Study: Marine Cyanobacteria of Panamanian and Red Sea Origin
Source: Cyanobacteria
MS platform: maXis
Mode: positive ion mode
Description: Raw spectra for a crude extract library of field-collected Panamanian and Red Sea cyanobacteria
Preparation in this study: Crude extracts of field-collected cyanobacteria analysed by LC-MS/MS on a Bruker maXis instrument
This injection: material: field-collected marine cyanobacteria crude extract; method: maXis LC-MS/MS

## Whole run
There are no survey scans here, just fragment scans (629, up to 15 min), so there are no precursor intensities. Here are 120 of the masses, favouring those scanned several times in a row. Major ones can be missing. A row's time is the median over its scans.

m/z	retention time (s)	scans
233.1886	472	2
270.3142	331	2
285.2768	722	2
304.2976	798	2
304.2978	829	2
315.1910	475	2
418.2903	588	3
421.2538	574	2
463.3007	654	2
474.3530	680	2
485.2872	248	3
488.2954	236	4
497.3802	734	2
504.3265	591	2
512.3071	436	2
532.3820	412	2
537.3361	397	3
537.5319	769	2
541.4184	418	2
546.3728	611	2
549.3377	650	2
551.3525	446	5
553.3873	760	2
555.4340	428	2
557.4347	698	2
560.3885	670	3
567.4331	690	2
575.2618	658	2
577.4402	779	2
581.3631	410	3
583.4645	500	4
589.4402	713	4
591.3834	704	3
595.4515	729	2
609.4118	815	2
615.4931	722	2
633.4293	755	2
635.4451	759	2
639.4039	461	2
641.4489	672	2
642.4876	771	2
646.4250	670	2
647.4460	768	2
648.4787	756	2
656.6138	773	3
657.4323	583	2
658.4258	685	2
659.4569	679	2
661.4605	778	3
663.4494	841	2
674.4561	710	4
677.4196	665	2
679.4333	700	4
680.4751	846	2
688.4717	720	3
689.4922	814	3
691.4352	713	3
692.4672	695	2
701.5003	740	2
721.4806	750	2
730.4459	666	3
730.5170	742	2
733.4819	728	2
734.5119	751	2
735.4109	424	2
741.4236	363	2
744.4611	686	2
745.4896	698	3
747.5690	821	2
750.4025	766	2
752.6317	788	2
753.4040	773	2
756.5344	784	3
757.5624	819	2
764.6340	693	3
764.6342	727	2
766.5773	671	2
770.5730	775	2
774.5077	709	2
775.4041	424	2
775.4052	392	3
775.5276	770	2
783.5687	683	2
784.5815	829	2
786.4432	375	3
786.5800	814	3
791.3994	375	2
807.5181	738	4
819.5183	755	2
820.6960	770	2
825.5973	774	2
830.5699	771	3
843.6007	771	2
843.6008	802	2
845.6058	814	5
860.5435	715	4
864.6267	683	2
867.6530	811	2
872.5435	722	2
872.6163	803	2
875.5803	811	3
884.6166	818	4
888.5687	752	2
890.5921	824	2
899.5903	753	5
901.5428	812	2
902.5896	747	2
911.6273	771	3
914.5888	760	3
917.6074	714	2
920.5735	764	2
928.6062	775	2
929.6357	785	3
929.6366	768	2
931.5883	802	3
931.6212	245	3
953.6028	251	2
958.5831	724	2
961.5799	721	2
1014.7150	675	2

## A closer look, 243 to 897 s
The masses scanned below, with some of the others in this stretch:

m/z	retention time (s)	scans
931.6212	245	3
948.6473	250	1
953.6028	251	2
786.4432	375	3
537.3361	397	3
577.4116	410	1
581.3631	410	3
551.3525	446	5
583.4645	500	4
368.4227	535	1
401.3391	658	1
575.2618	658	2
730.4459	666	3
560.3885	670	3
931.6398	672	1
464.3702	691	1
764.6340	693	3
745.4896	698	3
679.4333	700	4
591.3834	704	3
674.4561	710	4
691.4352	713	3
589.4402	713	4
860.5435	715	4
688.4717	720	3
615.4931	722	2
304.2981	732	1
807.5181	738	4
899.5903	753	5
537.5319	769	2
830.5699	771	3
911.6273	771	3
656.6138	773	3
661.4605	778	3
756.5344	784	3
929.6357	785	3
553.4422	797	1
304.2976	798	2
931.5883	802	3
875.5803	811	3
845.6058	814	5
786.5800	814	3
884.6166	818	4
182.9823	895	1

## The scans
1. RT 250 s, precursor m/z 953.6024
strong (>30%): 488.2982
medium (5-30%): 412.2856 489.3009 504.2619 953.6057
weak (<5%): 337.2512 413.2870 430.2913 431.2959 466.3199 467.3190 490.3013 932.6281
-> Ion formula C52H86N2NaO12+; adduct and structure open. Likely class: Steroids and steroid derivatives.

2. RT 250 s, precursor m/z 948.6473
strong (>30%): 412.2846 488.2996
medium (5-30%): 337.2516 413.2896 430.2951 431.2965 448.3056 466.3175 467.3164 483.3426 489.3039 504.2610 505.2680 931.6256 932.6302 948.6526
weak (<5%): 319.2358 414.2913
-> Neutral losses: NH3 to 931.6256. Tentatively glycocholic acid, CC(CCC(=O)NCC(=O)O)C1CCC2C3C(O)CC4CC(O)CCC4(C)C3CC(O)C12C or a related isomer (C26H43NO6, [2M+NH4]+). This ion alone may not settle the call.

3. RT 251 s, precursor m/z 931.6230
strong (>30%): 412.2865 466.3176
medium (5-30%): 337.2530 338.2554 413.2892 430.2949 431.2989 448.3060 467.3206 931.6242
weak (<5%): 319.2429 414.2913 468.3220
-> Elutes with scan 2, and together they fit one molecule, C26H43NO6, as [2M+NH4]+ there and [2M+H]+ here. So this ion is probably C52H87N2O12+.

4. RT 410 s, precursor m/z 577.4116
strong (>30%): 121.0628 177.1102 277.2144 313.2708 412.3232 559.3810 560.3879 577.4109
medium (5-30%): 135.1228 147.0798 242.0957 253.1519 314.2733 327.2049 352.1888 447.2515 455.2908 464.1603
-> Neutral losses: NH3 to 560.3879. Tentative composition C30H58NO9+. What was isolated is the M+1 isotope of that ion.

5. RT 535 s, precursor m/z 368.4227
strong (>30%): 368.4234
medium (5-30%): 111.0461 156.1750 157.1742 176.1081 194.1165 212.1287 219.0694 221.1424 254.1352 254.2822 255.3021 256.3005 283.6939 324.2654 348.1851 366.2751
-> Fragments: 255.3021 C18H39+, 156.1750 C10H22N+. Tentative composition C25H54N+.

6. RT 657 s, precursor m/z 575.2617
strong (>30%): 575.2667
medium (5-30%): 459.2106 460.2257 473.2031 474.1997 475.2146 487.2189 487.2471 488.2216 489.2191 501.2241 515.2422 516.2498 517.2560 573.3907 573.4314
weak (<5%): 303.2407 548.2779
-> Neutral losses: C2H4O2 to 515.2422. Tentative composition C32H40NaO8+.

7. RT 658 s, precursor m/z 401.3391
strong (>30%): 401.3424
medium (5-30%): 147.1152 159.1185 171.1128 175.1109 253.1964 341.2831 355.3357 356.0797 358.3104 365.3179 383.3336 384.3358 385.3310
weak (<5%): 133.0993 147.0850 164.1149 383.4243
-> Ion formula C27H45O2+; adduct and structure open.
Candidates for C27H44O2 [M+H]+, with the chance of each:
  alfacalcidol, C=C1C(=CC=C2CCCC3(C)C2CCC3C(C)CCCC(C)C)CC(O)CC1O, p=0.22
  7-Dehydrocholesterol 5,6-oxide, CC(C)CCCC(C)C1CCC2C3=CC4OC45CC(O)CCC5(C)C3CCC21C, p=0.07
  7-Oxocholesterol, CC(C)CCCC(C)C1CCC2C3C(=O)C=C4CC(O)CCC4(C)C3CCC12C, p=0.07
  other, p=0.64

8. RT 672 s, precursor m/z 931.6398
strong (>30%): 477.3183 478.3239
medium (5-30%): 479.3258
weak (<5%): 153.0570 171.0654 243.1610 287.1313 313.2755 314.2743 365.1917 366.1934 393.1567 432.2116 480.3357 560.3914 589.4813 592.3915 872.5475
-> Tentative composition C52H92NaO12+.

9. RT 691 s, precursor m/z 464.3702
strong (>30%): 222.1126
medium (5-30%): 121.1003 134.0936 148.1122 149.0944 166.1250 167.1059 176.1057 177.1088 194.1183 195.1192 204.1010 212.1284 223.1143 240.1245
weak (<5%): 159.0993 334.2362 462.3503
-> Assigned product ions: 240.1245 C12H18NO4+, 222.1126 C12H16NO3+, 194.1183 C11H16NO2+, 176.1057 C11H14NO+, 148.1122 C10H14N+, 121.1003 C9H13+. Ion formula C28H50NO4+; adduct and structure open. Likely class: Fatty Acyls.

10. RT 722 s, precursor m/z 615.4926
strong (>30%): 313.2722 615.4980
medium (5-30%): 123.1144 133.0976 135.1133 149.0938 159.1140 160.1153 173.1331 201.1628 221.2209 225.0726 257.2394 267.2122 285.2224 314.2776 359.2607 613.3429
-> Assigned product ions: 313.2722 C19H37O3+, 285.2224 C20H29O+, 267.2122 C20H27+. Tentative composition C39H67O5+.

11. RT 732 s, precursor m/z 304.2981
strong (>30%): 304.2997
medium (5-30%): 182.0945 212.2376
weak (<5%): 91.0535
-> Peaks explained: 212.2376 C14H30N+, 91.0535 C7H7+. Ion formula C21H38N+; adduct and structure open.

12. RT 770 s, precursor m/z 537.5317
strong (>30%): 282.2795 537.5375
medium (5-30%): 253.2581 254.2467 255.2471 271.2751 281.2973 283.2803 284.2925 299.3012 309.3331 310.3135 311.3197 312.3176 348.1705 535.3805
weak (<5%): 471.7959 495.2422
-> Fragment formulas: 310.3135 C20H40NO+, 284.2925 C18H38NO+, 282.2795 C18H36NO+, 281.2973 C18H37N2+, 271.2751 C16H35N2O+, 254.2467 C16H32NO+. Tentatively N-[2-(hexadecanoylamino)ethyl]hexadecanamide, CCCCCCCCCCCCCCCC(=O)NCCNC(=O)CCCCCCCCCCCCCCC or a related isomer (C34H68N2O2, [M+H]+). Likely class: Fatty Acyls.

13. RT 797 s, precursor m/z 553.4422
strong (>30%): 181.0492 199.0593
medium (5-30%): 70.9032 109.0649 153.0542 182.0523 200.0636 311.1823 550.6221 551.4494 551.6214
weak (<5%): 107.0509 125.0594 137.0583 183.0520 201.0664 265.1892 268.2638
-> Fragments: 199.0593 C9H11O5+, 181.0492 C9H9O4+. C33H61O6+; most likely C33H60O6 as [M+H]+. No structure assigned.
Candidates for C33H60O6 [M+H]+, with the chance of each:
  tris(2-ethylhexyl) cyclohexane-1,2,4-tricarboxylate, CCCCC(CC)COC(=O)C1CCC(C(=O)OCC(CC)CCCC)C(C(=O)OCC(CC)CCCC)C1, p=0.16
  tris(2-ethylhexyl) cyclohexane-1,2,3-tricarboxylate, CCCCC(CC)COC(=O)C1CCCC(C(=O)OCC(CC)CCCC)C1C(=O)OCC(CC)CCCC, p=0.13
  trioctyl cyclohexane-1,3,5-tricarboxylate, CCCCCCCCOC(=O)C1CC(C(=O)OCCCCCCCC)CC(C(=O)OCCCCCCCC)C1, p=0.06
  tris(2-ethylhexyl) cyclohexane-1,3,5-tricarboxylate, CCCCC(CC)COC(=O)C1CC(C(=O)OCC(CC)CCCC)CC(C(=O)OCC(CC)CCCC)C1, p=0.04
  tris(6-methylheptyl) cyclohexane-1,3,5-tricarboxylate, CC(C)CCCCCOC(=O)C1CC(C(=O)OCCCCCC(C)C)CC(C(=O)OCCCCCC(C)C)C1, p=0.03
  other, p=0.58

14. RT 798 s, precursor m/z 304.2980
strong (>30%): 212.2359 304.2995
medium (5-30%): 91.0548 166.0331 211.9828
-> Assigned product ions: 212.2359 C14H30N+, 91.0548 C7H7+. Ion formula C21H38N+; adduct and structure open. Likely class: Benzene and substituted derivatives.

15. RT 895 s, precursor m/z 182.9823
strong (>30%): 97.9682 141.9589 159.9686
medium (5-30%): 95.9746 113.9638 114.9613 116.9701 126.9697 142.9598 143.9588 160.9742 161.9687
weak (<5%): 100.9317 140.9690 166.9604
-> Likely inorganic or metal-containing ion.

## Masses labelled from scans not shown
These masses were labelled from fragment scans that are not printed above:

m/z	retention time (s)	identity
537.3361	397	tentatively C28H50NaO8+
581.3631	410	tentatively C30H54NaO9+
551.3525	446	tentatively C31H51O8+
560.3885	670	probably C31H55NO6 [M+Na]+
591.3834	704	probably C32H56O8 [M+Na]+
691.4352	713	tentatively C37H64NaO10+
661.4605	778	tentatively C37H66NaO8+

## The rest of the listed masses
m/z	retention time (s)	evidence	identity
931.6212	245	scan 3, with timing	probably [2M+H]+ of the molecule that gives 948.6473 (tentatively glycocholic acid or an isomer)
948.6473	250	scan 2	tentatively glycocholic acid or an isomer, C26H43NO6 [2M+NH4]+
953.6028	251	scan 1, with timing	probably [2M+Na]+ of the molecule that gives 948.6473 (tentatively glycocholic acid or an isomer)
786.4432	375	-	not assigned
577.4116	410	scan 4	perhaps an isotope peak of C30H58NO9+
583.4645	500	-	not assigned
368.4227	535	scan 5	tentatively C25H54N+
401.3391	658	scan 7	C27H45O2+
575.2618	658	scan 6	tentatively C32H40NaO8+
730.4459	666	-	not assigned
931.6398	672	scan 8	tentatively C52H92NaO12+
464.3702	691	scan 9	C28H50NO4+
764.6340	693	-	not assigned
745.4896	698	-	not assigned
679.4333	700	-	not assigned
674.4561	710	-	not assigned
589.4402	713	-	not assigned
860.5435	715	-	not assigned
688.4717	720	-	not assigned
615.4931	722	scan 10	tentatively C39H67O5+
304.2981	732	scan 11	C21H38N+
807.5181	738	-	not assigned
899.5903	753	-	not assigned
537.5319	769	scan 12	tentatively N-[2-(hexadecanoylamino)ethyl]hexadecanamide or an isomer, C34H68N2O2 [M+H]+, usually a lab contaminant
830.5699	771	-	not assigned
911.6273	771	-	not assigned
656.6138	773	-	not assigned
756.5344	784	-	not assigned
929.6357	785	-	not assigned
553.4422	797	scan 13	probably C33H60O6 [M+H]+
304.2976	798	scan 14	C21H38N+
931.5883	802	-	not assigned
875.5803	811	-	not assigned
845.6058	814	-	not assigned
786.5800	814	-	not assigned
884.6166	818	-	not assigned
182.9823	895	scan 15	probably an inorganic or metal-containing ion

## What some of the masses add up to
- At 250 s, 3 masses probably come from one molecule, tentatively glycocholic acid or an isomer (C26H43NO6): 948.6473 [2M+NH4]+, 931.6212 [2M+H]+ and 953.6028 [2M+Na]+.